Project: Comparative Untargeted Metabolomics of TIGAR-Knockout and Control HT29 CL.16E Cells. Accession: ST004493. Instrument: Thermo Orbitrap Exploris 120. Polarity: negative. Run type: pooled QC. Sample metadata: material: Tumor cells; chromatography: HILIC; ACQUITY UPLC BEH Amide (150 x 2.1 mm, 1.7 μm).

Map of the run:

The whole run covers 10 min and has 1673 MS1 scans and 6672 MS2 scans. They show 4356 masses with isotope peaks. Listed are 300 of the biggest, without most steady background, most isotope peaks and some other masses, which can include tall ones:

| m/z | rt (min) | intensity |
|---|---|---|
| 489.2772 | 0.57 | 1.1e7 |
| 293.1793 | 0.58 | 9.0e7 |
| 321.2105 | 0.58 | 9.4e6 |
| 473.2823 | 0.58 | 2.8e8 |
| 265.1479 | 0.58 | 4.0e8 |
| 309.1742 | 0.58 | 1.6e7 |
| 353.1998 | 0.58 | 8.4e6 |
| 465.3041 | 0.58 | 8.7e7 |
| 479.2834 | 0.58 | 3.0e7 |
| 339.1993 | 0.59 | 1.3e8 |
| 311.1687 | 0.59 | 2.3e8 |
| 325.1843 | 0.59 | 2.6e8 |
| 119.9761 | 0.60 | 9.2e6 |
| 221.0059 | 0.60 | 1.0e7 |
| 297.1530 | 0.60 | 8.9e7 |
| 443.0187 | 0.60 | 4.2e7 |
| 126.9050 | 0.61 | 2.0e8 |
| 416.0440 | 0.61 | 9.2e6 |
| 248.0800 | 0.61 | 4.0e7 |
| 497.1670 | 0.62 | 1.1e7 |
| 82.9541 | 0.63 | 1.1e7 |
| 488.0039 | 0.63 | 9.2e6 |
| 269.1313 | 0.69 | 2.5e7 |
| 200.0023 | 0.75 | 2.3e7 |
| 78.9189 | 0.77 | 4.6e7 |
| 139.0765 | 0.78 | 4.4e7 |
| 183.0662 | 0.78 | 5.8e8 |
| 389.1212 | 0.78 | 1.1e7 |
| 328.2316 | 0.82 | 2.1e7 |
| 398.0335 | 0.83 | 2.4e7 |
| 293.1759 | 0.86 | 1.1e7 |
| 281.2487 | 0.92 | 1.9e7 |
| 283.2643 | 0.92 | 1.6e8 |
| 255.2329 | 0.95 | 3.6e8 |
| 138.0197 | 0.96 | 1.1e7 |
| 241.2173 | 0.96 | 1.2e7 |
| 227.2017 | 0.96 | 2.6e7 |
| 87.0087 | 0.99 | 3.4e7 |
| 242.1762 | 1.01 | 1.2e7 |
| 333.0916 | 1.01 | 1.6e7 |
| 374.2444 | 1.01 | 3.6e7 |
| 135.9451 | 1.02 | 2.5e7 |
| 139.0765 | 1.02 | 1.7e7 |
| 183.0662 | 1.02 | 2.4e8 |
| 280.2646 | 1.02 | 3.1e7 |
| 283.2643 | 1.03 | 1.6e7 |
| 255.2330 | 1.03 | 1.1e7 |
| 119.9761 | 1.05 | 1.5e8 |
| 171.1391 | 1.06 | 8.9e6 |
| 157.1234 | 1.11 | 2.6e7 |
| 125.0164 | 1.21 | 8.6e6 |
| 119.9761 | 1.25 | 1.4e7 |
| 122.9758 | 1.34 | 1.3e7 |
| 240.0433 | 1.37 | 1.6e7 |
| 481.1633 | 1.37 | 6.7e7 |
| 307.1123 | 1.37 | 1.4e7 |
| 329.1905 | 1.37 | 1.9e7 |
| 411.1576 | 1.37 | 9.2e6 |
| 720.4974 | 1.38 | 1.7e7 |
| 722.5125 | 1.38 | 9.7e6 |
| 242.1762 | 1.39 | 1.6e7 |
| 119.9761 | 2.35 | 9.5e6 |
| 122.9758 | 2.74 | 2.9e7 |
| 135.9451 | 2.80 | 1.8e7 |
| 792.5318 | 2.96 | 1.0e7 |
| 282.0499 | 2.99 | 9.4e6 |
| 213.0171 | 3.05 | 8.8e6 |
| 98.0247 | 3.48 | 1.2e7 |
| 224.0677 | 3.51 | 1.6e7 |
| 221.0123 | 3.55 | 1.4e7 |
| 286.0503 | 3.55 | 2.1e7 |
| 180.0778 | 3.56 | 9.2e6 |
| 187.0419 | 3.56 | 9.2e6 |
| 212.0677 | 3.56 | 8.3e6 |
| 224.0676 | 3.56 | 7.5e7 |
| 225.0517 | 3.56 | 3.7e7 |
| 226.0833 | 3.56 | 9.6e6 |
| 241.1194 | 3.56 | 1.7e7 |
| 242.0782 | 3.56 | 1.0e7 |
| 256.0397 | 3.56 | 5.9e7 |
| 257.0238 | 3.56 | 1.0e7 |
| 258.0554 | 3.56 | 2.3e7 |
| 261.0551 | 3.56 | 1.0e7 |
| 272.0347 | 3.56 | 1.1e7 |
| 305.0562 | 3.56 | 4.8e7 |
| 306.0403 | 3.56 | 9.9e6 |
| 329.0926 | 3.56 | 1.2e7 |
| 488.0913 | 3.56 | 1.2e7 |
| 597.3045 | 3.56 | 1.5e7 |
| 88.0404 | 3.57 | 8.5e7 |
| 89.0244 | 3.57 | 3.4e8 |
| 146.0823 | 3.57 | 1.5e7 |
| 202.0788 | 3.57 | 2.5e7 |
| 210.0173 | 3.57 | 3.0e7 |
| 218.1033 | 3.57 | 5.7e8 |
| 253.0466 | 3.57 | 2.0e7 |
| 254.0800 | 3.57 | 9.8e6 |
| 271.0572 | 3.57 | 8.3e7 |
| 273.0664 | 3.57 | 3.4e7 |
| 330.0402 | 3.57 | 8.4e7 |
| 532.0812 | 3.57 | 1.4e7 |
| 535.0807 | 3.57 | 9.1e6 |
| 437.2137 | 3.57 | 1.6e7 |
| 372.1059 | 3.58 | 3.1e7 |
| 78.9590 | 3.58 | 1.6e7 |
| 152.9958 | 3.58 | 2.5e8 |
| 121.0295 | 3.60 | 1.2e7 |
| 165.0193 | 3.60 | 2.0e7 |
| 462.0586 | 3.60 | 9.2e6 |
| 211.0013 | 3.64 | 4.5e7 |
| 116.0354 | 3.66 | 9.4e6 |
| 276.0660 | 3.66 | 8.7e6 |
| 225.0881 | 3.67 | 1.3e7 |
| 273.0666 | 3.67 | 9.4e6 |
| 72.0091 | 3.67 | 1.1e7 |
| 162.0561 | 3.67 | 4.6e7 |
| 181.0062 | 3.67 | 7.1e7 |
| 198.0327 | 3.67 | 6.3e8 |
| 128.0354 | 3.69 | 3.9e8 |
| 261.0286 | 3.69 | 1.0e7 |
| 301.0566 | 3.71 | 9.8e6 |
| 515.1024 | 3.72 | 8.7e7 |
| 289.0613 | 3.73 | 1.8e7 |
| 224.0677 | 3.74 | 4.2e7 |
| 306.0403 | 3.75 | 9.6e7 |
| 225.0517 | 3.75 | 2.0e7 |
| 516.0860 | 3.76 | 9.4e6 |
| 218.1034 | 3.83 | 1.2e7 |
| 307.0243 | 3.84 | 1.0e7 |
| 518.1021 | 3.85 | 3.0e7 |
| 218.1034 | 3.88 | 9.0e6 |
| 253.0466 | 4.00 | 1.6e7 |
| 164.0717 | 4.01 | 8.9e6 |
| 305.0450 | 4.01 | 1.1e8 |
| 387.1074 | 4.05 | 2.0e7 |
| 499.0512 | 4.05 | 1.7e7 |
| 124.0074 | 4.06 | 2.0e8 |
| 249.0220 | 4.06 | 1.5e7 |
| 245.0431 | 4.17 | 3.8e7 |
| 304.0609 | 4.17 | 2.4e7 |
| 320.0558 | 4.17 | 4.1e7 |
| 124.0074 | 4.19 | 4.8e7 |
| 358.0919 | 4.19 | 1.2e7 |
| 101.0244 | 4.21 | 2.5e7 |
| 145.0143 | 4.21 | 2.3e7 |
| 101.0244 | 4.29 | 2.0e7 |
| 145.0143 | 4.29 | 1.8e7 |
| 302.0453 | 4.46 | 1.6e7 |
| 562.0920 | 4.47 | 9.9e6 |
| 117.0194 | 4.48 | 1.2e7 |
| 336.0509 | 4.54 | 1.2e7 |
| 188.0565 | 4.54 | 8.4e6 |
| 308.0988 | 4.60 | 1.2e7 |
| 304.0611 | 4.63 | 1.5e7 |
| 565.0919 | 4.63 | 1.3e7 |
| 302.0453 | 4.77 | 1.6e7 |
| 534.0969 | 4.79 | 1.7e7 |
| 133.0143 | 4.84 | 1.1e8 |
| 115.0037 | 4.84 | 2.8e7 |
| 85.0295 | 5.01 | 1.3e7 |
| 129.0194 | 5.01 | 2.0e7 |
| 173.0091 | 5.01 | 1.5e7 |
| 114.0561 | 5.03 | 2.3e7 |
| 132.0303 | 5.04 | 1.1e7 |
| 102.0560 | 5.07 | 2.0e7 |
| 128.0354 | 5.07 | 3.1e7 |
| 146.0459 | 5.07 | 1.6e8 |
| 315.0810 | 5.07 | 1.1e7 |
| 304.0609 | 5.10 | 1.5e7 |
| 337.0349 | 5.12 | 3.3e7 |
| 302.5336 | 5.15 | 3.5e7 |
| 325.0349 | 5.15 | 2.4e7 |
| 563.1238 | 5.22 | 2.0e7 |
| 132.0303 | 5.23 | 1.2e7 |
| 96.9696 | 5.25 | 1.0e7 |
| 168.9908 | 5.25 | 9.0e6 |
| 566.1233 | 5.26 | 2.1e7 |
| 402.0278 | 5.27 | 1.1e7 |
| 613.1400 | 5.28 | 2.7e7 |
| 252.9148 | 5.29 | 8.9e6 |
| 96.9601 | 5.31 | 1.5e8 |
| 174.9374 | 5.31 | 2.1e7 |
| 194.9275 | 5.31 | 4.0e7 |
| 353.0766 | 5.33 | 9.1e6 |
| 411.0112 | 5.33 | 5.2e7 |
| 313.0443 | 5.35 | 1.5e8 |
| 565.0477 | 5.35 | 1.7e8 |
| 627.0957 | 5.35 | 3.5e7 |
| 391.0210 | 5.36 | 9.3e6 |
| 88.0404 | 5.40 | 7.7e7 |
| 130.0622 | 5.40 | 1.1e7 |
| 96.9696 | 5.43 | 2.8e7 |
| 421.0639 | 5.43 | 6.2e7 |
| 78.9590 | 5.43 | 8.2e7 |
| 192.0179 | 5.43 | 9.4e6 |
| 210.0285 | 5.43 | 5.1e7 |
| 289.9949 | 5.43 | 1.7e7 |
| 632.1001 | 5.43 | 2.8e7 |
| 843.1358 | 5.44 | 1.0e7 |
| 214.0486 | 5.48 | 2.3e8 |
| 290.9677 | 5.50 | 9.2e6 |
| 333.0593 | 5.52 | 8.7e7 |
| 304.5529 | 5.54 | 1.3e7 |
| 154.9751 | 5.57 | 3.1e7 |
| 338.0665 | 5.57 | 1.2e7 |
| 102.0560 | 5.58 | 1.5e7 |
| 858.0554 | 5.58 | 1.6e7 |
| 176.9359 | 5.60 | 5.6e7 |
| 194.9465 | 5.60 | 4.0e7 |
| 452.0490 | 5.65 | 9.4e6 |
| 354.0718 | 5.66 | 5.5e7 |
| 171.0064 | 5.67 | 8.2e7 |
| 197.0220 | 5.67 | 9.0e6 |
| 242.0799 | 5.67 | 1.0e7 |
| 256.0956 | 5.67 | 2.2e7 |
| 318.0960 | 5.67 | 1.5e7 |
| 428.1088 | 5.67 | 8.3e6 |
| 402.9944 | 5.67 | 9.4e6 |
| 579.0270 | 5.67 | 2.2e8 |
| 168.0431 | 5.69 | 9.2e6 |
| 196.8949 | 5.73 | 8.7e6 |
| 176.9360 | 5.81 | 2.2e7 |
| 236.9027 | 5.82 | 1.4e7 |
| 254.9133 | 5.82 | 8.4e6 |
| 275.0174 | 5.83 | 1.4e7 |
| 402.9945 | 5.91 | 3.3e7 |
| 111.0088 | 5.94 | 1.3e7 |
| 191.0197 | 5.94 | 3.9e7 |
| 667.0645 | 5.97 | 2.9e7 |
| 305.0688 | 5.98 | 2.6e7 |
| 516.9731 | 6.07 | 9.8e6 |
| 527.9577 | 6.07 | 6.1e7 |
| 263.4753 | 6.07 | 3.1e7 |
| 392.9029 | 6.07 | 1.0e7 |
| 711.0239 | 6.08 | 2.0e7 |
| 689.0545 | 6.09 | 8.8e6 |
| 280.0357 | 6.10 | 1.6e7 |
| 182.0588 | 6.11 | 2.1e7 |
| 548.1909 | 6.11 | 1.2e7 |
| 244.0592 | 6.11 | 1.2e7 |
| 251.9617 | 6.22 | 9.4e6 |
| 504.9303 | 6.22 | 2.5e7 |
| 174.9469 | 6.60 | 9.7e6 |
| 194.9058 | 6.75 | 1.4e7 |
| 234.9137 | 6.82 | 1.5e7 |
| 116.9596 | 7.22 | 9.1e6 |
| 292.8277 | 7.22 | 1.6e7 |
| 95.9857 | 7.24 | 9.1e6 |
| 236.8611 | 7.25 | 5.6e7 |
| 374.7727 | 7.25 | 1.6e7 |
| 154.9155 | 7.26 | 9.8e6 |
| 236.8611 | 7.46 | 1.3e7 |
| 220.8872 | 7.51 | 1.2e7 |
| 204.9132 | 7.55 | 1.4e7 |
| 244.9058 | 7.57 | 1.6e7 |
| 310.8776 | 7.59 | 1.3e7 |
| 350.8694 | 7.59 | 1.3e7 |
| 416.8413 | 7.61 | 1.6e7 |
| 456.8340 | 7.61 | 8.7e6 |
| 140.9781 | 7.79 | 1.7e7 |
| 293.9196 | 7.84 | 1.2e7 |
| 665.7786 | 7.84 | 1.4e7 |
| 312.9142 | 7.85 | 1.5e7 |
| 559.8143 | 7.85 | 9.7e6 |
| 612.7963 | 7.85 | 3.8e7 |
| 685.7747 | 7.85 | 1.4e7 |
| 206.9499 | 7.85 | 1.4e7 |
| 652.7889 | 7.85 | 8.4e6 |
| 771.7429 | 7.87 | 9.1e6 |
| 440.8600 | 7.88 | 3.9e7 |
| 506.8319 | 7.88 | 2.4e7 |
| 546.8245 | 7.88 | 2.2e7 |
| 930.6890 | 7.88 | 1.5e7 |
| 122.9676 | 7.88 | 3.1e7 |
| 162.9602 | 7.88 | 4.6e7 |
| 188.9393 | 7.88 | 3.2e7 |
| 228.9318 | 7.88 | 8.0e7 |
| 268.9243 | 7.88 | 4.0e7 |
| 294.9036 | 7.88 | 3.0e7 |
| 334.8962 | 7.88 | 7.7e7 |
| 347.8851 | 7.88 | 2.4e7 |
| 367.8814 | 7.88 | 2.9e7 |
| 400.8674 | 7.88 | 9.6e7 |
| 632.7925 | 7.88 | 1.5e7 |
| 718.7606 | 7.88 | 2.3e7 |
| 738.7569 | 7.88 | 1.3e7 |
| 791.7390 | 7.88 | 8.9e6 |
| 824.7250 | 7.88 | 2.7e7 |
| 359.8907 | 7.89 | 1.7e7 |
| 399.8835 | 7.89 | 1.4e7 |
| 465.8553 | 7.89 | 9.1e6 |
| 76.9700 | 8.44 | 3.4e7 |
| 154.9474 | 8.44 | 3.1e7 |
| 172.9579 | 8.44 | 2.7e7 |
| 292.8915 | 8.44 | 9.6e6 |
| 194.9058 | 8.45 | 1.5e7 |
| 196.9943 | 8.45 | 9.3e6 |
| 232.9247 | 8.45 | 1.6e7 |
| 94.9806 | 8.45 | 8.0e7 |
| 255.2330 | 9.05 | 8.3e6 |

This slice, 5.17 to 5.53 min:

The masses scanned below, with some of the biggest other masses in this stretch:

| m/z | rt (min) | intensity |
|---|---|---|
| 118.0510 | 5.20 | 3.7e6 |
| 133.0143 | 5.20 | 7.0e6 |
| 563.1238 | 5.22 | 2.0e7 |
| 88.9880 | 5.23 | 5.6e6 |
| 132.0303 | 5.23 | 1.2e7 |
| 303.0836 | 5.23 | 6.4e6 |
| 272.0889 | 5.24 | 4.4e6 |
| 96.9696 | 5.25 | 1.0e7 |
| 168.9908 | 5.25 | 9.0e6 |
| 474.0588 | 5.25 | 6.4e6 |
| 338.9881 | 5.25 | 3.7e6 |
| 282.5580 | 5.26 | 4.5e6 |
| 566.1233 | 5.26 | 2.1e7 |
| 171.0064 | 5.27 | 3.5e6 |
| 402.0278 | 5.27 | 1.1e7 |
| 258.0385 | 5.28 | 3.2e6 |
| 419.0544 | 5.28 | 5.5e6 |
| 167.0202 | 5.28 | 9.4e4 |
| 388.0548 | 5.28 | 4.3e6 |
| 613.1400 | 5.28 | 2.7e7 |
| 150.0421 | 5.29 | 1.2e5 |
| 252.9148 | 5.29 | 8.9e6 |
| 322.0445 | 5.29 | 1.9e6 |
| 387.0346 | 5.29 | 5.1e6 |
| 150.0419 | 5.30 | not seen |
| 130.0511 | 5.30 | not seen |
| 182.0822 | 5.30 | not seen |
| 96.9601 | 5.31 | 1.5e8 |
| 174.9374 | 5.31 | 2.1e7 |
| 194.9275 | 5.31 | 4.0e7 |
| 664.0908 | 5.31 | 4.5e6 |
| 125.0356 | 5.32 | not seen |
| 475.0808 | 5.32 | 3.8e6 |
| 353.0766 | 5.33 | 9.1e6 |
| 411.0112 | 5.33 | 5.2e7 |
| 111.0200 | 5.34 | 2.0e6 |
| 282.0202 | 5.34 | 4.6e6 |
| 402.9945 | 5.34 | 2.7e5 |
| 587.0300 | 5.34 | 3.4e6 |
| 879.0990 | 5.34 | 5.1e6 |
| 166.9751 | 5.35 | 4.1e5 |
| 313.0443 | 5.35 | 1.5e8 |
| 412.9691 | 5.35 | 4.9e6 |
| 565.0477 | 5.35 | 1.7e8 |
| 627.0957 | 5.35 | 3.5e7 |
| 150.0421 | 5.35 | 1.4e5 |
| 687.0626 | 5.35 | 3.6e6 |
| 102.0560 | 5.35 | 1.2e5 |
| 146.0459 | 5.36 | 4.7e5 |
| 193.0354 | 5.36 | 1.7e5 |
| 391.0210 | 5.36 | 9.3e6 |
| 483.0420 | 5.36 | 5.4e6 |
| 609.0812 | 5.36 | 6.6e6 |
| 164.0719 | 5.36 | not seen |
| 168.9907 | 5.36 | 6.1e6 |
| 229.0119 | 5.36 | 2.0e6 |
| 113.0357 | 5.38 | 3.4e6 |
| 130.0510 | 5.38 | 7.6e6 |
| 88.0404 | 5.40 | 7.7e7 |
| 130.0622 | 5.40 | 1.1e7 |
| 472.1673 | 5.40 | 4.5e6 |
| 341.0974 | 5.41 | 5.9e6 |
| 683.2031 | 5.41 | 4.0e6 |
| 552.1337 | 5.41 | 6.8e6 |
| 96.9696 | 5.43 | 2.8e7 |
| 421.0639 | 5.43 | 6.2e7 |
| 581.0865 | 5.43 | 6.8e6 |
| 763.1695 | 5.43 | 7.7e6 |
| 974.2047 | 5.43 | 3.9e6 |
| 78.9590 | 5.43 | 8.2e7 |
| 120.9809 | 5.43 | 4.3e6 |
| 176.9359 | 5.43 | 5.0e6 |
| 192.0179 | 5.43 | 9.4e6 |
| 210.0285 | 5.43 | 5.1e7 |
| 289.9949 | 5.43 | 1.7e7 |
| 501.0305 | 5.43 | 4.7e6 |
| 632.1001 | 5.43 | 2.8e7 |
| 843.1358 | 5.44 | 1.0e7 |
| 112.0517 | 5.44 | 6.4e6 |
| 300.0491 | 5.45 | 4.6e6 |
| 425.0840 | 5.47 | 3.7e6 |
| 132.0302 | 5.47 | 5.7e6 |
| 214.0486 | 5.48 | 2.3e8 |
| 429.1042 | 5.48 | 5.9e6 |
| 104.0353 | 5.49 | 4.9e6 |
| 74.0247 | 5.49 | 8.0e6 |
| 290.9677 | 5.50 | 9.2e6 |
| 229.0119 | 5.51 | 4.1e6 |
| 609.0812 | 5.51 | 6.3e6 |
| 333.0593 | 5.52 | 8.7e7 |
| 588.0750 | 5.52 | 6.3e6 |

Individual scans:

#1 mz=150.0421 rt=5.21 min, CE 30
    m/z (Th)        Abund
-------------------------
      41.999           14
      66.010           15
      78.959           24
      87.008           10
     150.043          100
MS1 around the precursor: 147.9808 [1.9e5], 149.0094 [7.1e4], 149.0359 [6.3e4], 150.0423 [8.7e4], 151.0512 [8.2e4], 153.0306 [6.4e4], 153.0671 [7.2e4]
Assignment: Ion C5H4N5O-, likely [M-H]- of C5H5N5O; structure open.

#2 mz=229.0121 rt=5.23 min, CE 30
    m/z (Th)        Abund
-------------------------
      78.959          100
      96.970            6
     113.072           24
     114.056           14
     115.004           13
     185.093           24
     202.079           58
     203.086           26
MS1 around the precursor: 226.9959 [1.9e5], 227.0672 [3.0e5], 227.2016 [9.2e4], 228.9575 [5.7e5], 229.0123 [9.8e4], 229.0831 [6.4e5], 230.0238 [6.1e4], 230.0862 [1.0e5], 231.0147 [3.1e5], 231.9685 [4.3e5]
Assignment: Ion formula C5H10O8P-; adduct and structure open. Much of the strong signal is not assigned to this ion. The spectrum may be mixed.

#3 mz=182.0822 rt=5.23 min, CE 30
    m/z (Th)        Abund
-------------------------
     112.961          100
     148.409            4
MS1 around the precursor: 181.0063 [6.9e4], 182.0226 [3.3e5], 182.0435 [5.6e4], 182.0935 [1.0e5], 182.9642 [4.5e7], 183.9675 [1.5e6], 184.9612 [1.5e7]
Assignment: Ion formula probably C9H12NO3-. This ion alone may not settle the call. Much of the strong signal is not assigned to this ion.

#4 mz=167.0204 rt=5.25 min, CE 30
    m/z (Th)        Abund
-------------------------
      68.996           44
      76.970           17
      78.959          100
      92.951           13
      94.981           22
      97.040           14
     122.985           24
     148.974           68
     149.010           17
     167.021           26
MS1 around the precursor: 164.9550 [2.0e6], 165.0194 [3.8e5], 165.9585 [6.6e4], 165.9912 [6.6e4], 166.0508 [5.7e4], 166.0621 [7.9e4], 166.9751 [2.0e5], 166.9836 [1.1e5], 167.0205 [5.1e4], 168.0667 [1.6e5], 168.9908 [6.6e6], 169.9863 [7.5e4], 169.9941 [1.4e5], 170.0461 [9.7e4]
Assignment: Reads as inorganic or metal-containing ion. The spectrum may be mixed.

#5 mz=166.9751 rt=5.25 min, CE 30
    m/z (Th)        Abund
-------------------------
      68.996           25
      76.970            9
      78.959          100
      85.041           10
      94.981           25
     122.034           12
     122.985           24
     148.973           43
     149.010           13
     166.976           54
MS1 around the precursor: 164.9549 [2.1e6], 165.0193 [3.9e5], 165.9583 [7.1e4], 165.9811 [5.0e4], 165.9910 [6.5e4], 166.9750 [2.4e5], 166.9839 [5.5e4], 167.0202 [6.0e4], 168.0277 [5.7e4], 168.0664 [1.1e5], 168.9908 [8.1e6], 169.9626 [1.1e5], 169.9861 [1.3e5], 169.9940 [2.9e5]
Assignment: Ion C3H4O6P-, likely [M-H]- of C3H5O6P; structure open. Class: Organic phosphoric acids and derivatives.
Ranked candidates for C3H5O6P [M-H]-: Phosphoenolpyruvate, C=C(OP(=O)(O)O)C(=O)O, p=0.10 | O=C1OP(=O)(O)OCC1O (in silico), p=0.05 | O=P12OC(CO)C(O)(O1)O2, p=0.04 | not listed, p=0.81
Peaks: 166.976 C3H4O6P- (precursor) | 122.985 C2H4O4P- loss of CO2 | 78.959 O3P- loss of C3H4O3

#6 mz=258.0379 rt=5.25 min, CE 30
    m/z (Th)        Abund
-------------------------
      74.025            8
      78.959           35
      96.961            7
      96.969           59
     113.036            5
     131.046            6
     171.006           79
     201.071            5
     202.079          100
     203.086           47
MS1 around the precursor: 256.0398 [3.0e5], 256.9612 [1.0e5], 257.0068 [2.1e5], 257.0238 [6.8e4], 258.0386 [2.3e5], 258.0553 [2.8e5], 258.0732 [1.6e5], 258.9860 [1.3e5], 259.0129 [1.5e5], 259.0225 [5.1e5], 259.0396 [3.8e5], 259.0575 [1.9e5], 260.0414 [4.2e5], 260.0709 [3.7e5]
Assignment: Low-mass fragments fit 113.036 C4H5N2O2-, 74.025 C2H4NO2-. No confident formula. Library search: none. The spectrum may be mixed.

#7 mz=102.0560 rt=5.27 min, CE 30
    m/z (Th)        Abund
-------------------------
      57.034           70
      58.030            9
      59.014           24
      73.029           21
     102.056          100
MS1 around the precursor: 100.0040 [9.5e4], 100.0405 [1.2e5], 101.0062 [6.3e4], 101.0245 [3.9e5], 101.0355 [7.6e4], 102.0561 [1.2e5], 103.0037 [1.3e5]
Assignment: Ion C4H8NO2-, likely [M-H]- of C4H9NO2; structure open.
Peaks: 102.056 C4H8NO2- (precursor) | 73.029 C3H5O2- loss of CH3N | 59.014 C2H3O2- loss of C2H5N | 58.030 C2H4NO- loss of C2H4O | 57.034 C3H5O- loss of CH3NO

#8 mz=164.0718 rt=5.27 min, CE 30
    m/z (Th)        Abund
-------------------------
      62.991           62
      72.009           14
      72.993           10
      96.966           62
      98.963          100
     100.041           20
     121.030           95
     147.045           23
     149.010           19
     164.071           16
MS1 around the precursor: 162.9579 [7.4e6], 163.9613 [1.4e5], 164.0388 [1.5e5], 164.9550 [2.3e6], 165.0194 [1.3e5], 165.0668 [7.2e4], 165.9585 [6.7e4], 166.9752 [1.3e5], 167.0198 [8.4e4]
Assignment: Ion formula C9H10NO2-; adduct and structure open.

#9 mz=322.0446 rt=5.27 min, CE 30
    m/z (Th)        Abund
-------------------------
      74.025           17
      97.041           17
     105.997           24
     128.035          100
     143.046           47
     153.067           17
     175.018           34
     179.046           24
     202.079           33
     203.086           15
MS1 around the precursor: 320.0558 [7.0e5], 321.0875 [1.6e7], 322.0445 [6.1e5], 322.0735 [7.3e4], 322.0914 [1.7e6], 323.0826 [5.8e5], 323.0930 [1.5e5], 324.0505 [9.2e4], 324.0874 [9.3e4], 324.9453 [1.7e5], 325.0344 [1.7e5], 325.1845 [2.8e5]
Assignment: Low-mass fragments fit 153.067 C7H9N2O2-, 143.046 C5H7N2O3-, 128.035 C5H6NO3-, 97.041 C4H5N2O-, 74.025 C2H4NO2-. No confident formula. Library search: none. The spectrum may be mixed.

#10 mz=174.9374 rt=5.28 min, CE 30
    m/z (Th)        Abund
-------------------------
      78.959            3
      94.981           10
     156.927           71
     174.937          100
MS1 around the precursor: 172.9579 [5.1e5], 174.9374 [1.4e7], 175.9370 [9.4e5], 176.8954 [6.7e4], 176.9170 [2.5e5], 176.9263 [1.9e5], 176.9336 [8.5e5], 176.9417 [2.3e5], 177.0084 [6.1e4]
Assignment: Reads as inorganic or metal-containing ion.

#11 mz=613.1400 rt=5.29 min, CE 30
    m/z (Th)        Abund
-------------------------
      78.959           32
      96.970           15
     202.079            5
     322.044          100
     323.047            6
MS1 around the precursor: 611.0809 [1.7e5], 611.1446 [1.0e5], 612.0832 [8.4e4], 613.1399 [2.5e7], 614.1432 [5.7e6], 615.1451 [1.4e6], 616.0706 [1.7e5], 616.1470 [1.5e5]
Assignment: Likely CMP-N-acetyl-beta-neuraminate, CC(=O)NC1C(O)CC(OP(=O)(O)OCC2OC(n3ccc(N)nc3=O)C(O)C2O)(C(=O)O)OC1C(O)C(O)CO (C20H31N4O16P, [M-H]-).
Ranked candidates for C20H31N4O16P [M-H]-: CMP-N-acetyl-beta-neuraminate, CC(=O)NC1C(O)CC(OP(=O)(O)OCC2OC(n3ccc(N)nc3=O)C(O)C2O)(C(=O)O)OC1C(O)C(O)CO, p=0.75 | not listed, p=0.25
Peaks: 322.044 C9H13N3O8P- (*OP(=O)(O)OCC1OC(n2ccc(N)nc2=O)C(O)C1O) | 96.970 H2O4P- dihydrogen phosphate | 78.959 O3P- metaphosphate

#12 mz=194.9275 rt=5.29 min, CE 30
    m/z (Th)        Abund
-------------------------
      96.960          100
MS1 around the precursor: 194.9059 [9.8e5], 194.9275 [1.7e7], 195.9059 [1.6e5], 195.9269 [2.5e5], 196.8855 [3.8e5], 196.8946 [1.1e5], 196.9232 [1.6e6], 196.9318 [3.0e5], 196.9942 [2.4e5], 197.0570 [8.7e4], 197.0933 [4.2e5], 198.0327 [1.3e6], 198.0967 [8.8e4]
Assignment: Reads as inorganic or metal-containing ion.

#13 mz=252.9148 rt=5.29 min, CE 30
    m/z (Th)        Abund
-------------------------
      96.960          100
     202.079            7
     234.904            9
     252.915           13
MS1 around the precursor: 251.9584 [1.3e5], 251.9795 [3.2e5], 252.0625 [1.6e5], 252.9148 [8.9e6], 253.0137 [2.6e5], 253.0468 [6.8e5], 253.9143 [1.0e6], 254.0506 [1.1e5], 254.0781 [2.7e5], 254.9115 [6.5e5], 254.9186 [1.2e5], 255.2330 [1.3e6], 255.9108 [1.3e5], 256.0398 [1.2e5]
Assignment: Reads as inorganic or metal-containing ion.

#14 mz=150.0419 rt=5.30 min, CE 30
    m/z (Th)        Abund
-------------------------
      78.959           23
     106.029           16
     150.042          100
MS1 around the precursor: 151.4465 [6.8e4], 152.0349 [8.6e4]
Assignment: Ion formula probably C5H4N5O-. A better scan would help confirm this.

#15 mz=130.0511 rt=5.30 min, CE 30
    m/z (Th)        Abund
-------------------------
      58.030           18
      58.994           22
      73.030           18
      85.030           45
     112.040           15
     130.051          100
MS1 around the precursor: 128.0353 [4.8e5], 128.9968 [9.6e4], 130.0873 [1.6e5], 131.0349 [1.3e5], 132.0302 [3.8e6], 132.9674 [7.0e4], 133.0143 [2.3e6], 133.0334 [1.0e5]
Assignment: Ion formula C5H8NO3-; adduct and structure open.
Peaks: 130.051 C5H8NO3- (precursor) | 112.040 C5H6NO2- loss of H2O | 85.030 C4H5O2- loss of CH3NO | 73.030 C3H5O2- loss of C2H3NO | 58.030 C2H4NO- loss of C3H4O2

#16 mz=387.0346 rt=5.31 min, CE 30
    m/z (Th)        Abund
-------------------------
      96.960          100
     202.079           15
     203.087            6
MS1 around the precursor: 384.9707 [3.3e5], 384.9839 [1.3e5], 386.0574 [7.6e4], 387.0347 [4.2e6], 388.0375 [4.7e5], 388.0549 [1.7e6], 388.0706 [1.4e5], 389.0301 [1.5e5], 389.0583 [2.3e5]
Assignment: Candidate ion formulas, none certain: C19H12FO6S- 0.22. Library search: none.

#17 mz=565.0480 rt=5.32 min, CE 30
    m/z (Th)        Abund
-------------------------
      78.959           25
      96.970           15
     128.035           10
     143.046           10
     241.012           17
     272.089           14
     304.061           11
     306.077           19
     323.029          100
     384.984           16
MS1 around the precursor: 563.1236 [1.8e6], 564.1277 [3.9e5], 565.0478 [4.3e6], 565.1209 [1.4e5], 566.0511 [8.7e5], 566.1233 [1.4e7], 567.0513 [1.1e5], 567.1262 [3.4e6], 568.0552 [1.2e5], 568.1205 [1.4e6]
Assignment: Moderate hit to Uridine diphosphate glucose, O=c1[nH]c(=O)ccn1C1OC(COP(=O)(O)OP(=O)(O)OC2OC(CO)C(O)C(O)C2O)C(O)C1O; C15H24N2O17P2 as [M-H]-. The formula is firmer than the structure.
Peaks: 384.984 C9H11N2O11P2- loss of C6H12O6 | 323.029 C9H12N2O9P- | 241.012 C6H10O8P- | 96.970 H2O4P- | 78.959 O3P-

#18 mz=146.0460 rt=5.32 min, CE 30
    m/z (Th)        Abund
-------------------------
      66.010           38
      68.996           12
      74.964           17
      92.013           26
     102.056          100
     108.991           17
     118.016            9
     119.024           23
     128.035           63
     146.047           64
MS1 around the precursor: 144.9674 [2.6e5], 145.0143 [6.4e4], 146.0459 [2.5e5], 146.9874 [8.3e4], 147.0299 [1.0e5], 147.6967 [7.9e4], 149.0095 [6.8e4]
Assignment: Ion formula C5H8NO4-; adduct and structure open.
Peaks: 146.047 C5H8NO4- (precursor) | 128.035 C5H6NO3- loss of H2O | 102.056 C4H8NO2- loss of CO2

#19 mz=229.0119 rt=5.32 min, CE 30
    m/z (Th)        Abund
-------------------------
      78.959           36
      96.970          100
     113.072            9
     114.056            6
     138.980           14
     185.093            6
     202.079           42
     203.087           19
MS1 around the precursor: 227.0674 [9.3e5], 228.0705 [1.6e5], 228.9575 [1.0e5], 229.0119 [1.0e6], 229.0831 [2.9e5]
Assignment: Ion formula C5H10O8P-; adduct and structure open.
Peaks: 138.980 C2H4O5P- loss of C3H6O3 | 96.970 H2O4P- loss of C5H8O4 | 78.959 O3P- loss of C5H10O5

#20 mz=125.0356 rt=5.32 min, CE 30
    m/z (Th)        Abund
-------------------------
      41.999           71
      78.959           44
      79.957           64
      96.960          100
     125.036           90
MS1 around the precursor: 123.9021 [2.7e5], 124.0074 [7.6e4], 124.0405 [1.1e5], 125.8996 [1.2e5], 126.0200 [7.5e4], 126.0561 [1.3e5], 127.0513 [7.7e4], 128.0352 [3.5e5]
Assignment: Ion formula C5H5N2O2-; adduct and structure open.

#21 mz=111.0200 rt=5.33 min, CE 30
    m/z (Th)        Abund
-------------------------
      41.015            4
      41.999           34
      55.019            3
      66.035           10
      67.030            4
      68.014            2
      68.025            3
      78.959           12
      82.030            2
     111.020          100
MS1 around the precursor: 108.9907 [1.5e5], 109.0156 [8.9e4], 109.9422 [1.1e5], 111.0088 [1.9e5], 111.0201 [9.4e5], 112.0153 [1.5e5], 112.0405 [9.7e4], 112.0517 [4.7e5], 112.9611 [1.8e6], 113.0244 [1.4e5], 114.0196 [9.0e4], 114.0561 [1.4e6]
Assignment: Ion C4H3N2O2-, likely [M-H]- of C4H4N2O2; structure open.
Ranked candidates for C4H4N2O2 [M-H]-: Uracil, O=c1cc[nH]c(=O)[nH]1, p=0.23 | 5-methylimidazole-2,4-dione, CC1=NC(=O)NC1=O, p=0.08 | not listed, p=0.69
Peaks: 111.020 C4H3N2O2- (precursor) | 68.014 C3H2NO- loss of HNCO | 67.030 C3H3N2- loss of CO2 | 55.019 C3H3O- loss of CN2O | 41.999 CNO- loss of C3H3NO

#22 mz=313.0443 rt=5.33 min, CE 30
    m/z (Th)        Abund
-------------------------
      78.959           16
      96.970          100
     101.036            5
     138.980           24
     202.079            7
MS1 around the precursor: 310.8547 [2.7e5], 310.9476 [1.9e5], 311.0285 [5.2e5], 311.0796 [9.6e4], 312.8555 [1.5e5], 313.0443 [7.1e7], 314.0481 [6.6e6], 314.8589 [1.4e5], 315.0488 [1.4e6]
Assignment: Tentatively Phosphoribosyl-N-formylglycineamide, O=CNCC(=O)NC1OC(COP(=O)(O)O)C(O)C1O (C8H15N2O9P, [M-H]-).
Ranked candidates for C8H15N2O9P [M-H]-: Phosphoribosyl-N-formylglycineamide, O=CNCC(=O)NC1OC(COP(=O)(O)O)C(O)C1O, p=0.66 | O=CNCC(=O)NC1OCC(O)C(O)C1OP(=O)(O)O, p=0.03 | not listed, p=0.31
Peaks: 138.980 C2H4O5P- loss of C6H10N2O4 | 101.036 C3H5N2O2- | 96.970 H2O4P- | 78.959 O3P-

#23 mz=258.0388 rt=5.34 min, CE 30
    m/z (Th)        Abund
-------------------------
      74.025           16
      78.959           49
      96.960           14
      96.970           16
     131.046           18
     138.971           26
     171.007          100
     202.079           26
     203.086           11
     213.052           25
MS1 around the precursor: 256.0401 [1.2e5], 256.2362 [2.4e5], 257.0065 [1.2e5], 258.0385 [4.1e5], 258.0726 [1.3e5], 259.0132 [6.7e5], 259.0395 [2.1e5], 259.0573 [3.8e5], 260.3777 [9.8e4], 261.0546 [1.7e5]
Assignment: Low-mass fragments fit 74.025 C2H4NO2-. No confident formula. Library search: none.

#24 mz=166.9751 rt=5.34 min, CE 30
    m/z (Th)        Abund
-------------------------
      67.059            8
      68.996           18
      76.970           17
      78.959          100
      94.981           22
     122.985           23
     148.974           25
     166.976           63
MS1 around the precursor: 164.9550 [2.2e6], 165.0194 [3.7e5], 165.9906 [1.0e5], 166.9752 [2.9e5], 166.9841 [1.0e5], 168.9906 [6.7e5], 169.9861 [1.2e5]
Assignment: Ion C3H4O6P-, likely [M-H]- of C3H5O6P; structure open.
Ranked candidates for C3H5O6P [M-H]-: Phosphoenolpyruvate, C=C(OP(=O)(O)O)C(=O)O, p=0.10 | O=C1OP(=O)(O)OCC1O (in silico), p=0.05 | O=P12OC(CO)C(O)(O1)O2, p=0.04 | not listed, p=0.81
Peaks: 166.976 C3H4O6P- (precursor) | 122.985 C2H4O4P- loss of CO2 | 78.959 O3P- loss of C3H4O3

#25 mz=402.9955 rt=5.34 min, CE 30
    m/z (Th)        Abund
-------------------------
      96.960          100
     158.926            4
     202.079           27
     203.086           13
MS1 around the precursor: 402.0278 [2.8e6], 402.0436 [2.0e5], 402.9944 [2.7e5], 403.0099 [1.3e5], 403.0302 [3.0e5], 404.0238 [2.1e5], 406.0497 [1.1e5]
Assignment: Reads as inorganic or metal-containing ion. The spectrum may be mixed.

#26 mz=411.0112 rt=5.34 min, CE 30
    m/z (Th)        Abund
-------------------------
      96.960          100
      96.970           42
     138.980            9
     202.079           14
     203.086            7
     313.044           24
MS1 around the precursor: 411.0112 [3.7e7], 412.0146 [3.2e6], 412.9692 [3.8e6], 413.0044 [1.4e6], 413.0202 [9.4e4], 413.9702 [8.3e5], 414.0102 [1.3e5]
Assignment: Candidate ion formulas, none certain: C8H16N2O13PS- 0.10. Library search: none.

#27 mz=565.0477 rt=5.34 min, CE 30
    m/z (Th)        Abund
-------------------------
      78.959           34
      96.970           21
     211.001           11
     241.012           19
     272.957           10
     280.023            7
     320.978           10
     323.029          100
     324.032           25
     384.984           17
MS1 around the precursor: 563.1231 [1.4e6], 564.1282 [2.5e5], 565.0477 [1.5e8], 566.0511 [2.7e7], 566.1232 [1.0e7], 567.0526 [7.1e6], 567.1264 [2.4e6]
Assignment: Uridine diphosphate glucose, C15H24N2O17P2, [M-H]-, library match (level 2). SMILES OC1C(OP(=O)(O)OP(=O)(O)OCC2OC(n3ccc(=O)[nH]c3=O)C(O)C2O)OC(CO)C(O)C1O A positional isomer or stereoisomer could give the same spectrum.
Peaks: 384.984 C9H11N2O11P2- loss of C6H12O6 | 323.029 C9H12N2O9P- | 320.978 C6H11O11P2- | 280.023 C8H11NO8P- | 272.957 C5H7O9P2- | 241.012 C6H10O8P- | 211.001 C5H8O7P- | 96.970 H2O4P- | 78.959 O3P-

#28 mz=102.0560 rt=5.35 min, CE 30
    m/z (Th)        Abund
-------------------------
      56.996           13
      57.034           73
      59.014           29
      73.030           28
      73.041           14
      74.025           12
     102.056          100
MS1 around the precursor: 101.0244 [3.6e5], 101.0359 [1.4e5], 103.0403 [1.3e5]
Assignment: Ion C4H8NO2-, likely [M-H]- of C4H9NO2; structure open.
Peaks: 102.056 C4H8NO2- (precursor) | 74.025 C2H4NO2- loss of C2H4 | 73.030 C3H5O2- loss of CH3N | 59.014 C2H3O2- loss of C2H5N | 57.034 C3H5O- loss of CH3NO

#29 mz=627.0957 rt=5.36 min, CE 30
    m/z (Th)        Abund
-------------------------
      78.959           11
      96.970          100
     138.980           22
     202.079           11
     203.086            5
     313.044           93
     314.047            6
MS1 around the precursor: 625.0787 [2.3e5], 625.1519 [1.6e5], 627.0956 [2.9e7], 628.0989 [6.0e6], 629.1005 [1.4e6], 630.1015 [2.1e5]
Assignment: Appears at about the same time as scan 22, and together they fit one molecule, C8H15N2O9P, as [M-H]- there and [2M-H]- here. That would make the ion C16H29N4O18P2-.
Peaks: 313.044 C8H14N2O9P- | 138.980 C2H4O5P- | 96.970 H2O4P- | 78.959 O3P-

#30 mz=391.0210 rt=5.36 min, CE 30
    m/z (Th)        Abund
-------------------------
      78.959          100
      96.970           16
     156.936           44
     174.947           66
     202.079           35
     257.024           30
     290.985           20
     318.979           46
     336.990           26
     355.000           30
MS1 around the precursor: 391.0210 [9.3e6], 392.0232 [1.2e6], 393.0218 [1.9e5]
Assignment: Precursor loses 2 H2O to 355.000, 3 H2O to 336.990. Candidate ion formulas, none certain: C11H13N4O8P2- 0.24. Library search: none.

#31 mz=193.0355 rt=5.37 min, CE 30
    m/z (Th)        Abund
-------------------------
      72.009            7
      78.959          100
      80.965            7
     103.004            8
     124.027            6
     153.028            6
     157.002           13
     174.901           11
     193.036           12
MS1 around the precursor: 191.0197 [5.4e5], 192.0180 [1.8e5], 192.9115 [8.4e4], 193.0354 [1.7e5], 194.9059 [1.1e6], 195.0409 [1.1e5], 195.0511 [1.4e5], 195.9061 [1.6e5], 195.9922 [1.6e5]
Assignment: Reads as inorganic or metal-containing ion.

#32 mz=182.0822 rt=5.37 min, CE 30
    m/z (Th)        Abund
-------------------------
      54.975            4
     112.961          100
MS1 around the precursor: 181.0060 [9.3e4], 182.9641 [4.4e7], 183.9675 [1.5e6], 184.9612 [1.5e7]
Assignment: Ion formula C9H12NO3-; adduct and structure open. This ion alone may not settle the call. Much of the strong signal is not assigned to this ion.

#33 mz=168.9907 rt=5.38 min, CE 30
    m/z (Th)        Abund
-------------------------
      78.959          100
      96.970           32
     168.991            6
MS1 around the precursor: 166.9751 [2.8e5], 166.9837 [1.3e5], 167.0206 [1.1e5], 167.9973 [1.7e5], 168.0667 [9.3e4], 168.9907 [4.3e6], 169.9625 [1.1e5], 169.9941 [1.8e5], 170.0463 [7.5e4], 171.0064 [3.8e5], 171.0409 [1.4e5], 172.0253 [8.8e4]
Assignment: Likely Glyceraldehyde 3-phosphate, O=CC(O)COP(=O)(O)O (C3H7O6P, [M-H]-).
Ranked candidates for C3H7O6P [M-H]-: Glyceraldehyde 3-phosphate, O=CC(O)COP(=O)(O)O, p=0.74 | not listed, p=0.26
Peaks: 168.991 C3H6O6P- (precursor) | 96.970 H2O4P- dihydrogen phosphate | 78.959 O3P- metaphosphate

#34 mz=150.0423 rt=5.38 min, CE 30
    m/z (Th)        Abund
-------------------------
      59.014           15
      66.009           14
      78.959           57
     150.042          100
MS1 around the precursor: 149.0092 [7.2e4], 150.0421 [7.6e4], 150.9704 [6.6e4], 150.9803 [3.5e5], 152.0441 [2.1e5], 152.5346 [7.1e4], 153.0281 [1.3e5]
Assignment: Ion formula probably C5H4N5O-.

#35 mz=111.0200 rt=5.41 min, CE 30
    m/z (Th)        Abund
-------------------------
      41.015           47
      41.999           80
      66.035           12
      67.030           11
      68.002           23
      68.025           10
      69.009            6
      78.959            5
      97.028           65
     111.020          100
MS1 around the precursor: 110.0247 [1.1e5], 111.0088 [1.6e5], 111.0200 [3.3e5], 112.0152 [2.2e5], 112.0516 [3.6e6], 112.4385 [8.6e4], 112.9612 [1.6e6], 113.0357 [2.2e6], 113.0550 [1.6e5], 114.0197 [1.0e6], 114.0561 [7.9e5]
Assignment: Ion C4H3N2O2-, likely [M-H]- of C4H4N2O2; structure open.
Ranked candidates for C4H4N2O2 [M-H]-: Uracil, O=c1cc[nH]c(=O)[nH]1, p=0.22 | 5-methylimidazole-2,4-dione, CC1=NC(=O)NC1=O, p=0.08 | not listed, p=0.70
Peaks: 111.020 C4H3N2O2- (precursor) | 69.009 C2HN2O- loss of C2H2O | 68.002 C2N2O-• | 67.030 C3H3N2- loss of CO2 | 41.999 CNO- loss of C3H3NO

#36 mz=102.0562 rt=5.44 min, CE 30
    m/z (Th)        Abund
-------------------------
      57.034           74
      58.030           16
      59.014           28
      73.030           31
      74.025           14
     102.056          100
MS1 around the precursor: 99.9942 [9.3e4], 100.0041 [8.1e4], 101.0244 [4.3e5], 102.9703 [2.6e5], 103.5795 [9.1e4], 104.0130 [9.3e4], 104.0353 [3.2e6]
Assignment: Ion C4H8NO2-, likely [M-H]- of C4H9NO2; structure open.
Peaks: 102.056 C4H8NO2- (precursor) | 74.025 C2H4NO2- loss of C2H4 | 73.030 C3H5O2- loss of CH3N | 59.014 C2H3O2- loss of C2H5N | 58.030 C2H4NO- loss of C2H4O | 57.034 C3H5O- loss of CH3NO

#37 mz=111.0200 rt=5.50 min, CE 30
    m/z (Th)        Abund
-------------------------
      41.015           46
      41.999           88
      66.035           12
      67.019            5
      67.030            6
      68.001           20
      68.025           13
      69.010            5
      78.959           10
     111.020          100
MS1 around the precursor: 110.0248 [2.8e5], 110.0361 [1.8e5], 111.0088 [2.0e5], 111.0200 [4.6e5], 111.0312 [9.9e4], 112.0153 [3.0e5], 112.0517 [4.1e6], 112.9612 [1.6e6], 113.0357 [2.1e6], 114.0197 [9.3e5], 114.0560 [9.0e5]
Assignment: Ion C4H3N2O2-, likely [M-H]- of C4H4N2O2; structure open.
Ranked candidates for C4H4N2O2 [M-H]-: Uracil, O=c1cc[nH]c(=O)[nH]1, p=0.23 | 5-methylimidazole-2,4-dione, CC1=NC(=O)NC1=O, p=0.08 | not listed, p=0.69
Peaks: 111.020 C4H3N2O2- (precursor) | 69.010 C2HN2O- loss of C2H2O | 68.001 C2N2O-• | 67.030 C3H3N2- loss of CO2 | 41.999 CNO- loss of C3H3NO

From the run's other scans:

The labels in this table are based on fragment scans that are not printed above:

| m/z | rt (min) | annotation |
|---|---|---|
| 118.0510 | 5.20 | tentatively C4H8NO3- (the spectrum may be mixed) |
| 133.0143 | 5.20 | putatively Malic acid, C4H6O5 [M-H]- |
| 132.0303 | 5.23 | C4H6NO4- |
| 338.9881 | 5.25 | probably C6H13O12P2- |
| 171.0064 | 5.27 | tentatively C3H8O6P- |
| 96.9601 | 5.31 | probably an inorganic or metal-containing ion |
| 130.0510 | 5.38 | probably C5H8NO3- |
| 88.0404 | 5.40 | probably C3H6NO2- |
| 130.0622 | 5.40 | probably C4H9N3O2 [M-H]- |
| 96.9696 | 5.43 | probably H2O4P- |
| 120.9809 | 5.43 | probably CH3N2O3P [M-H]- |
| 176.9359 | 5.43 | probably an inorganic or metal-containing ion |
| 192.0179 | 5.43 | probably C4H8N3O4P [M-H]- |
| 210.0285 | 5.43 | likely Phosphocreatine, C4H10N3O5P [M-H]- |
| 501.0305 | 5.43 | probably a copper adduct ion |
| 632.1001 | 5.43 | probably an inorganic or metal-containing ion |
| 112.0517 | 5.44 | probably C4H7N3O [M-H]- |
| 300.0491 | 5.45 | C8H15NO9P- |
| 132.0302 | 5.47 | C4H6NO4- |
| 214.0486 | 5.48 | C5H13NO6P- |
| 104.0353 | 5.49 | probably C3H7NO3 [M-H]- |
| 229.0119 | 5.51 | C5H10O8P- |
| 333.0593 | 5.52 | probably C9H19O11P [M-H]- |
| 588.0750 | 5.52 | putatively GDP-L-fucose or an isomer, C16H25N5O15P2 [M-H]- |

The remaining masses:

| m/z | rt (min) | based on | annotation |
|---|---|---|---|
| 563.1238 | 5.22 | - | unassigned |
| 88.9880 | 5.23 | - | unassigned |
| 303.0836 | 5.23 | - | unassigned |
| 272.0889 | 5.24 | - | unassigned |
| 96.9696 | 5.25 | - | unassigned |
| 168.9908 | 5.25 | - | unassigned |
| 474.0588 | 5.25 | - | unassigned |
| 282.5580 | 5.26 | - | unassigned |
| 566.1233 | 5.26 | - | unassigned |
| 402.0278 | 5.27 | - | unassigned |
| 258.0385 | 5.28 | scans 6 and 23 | unassigned |
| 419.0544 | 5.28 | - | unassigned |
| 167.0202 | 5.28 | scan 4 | probably an inorganic or metal-containing ion |
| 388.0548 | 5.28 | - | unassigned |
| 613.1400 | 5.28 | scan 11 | likely CMP-N-acetyl-beta-neuraminate, C20H31N4O16P [M-H]- |
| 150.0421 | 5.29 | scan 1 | probably C5H5N5O [M-H]- |
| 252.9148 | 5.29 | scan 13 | probably an inorganic or metal-containing ion |
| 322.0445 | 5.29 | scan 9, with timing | probably an in-source fragment of the molecule that gives 613.1400 (likely CMP-N-acetyl-beta-neuraminate) |
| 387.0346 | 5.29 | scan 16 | unassigned |
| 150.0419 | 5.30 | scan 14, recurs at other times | tentatively C5H4N5O- (not in the survey scan, so doubtful) (perhaps background, or a peak's tail) |
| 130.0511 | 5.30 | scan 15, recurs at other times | C5H8NO3- (not in the survey scan, so doubtful) (perhaps background, or a peak's tail) |
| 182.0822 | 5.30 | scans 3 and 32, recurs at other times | tentatively C9H12NO3- (the spectrum may be mixed) (not in the survey scan, so doubtful) (perhaps background, or a peak's tail) |
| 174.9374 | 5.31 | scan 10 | probably an inorganic or metal-containing ion |
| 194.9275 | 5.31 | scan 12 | probably an inorganic or metal-containing ion |
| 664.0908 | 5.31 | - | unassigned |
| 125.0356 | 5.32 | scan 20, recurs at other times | probably C5H5N2O2- (not in the survey scan, so doubtful) (perhaps background, or a peak's tail) |
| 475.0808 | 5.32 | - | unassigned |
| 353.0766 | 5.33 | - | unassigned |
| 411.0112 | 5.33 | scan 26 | unassigned |
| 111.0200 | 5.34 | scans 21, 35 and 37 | probably C4H4N2O2 [M-H]- |
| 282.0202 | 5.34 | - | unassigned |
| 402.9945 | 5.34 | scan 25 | probably an inorganic or metal-containing ion |
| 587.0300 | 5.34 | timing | probably [M+Na-2H]- of the molecule that gives 565.0477 (putatively Uridine diphosphate glucose or an isomer) |
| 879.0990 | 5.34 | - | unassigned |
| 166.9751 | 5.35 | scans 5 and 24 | probably C3H5O6P [M-H]- |
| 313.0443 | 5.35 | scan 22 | tentatively Phosphoribosyl-N-formylglycineamide, C8H15N2O9P [M-H]- |
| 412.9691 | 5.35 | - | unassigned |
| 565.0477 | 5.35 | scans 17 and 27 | putatively Uridine diphosphate glucose or an isomer, C15H24N2O17P2 [M-H]- |
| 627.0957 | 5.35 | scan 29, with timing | probably [2M-H]- of the molecule that gives 313.0443 (tentatively Phosphoribosyl-N-formylglycineamide) |
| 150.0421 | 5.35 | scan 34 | tentatively C5H4N5O- |
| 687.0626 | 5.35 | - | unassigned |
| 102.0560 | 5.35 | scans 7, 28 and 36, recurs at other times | probably C4H9NO2 [M-H]- (perhaps background, or a peak's tail) |
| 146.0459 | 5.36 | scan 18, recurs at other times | C5H8NO4- (perhaps background, or a peak's tail) |
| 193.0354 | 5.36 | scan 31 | probably an inorganic or metal-containing ion |
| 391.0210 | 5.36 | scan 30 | unassigned |
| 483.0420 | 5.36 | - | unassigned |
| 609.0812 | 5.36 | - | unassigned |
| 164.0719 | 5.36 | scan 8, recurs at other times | probably C9H10NO2- (not in the survey scan, so doubtful) (perhaps background, or a peak's tail) |
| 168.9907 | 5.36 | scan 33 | likely Glyceraldehyde 3-phosphate, C3H7O6P [M-H]- |
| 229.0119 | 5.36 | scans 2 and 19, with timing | probably [M+CH3COO]- of the molecule that gives 168.9907 (likely Glyceraldehyde 3-phosphate) |
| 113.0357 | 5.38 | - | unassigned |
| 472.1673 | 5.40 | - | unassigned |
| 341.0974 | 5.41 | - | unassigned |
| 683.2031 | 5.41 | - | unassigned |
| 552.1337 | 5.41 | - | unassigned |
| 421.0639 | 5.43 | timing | probably [2M-H]- of the molecule that gives 210.0285 (likely Phosphocreatine) |
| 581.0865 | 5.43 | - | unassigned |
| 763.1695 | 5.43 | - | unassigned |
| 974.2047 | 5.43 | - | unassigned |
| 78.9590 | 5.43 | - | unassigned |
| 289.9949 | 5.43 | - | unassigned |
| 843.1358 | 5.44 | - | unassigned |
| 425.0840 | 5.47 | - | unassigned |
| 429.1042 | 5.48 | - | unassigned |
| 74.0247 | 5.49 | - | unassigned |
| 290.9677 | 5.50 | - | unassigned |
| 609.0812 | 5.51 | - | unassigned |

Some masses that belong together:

- At 5.28 min, 2 masses probably come from one molecule, likely CMP-N-acetyl-beta-neuraminate (C20H31N4O16P): 613.1400 [M-H]- and 322.0445 fragment.
- At 5.35 min, 2 masses probably come from one molecule, putatively Uridine diphosphate glucose or an isomer (C15H24N2O17P2): 565.0477 [M-H]- and 587.0300 [M+Na-2H]-.
- At 5.35 min, 2 masses probably come from one molecule, tentatively Phosphoribosyl-N-formylglycineamide (C8H15N2O9P): 313.0443 [M-H]- and 627.0957 [2M-H]-.
- At 5.36 min, 2 masses probably come from one molecule, likely Glyceraldehyde 3-phosphate (C3H7O6P): 168.9907 [M-H]- and 229.0119 [M+CH3COO]-.
- At 5.43 min, 2 masses probably come from one molecule, likely Phosphocreatine (C4H10N3O5P): 210.0285 [M-H]- and 421.0639 [2M-H]-.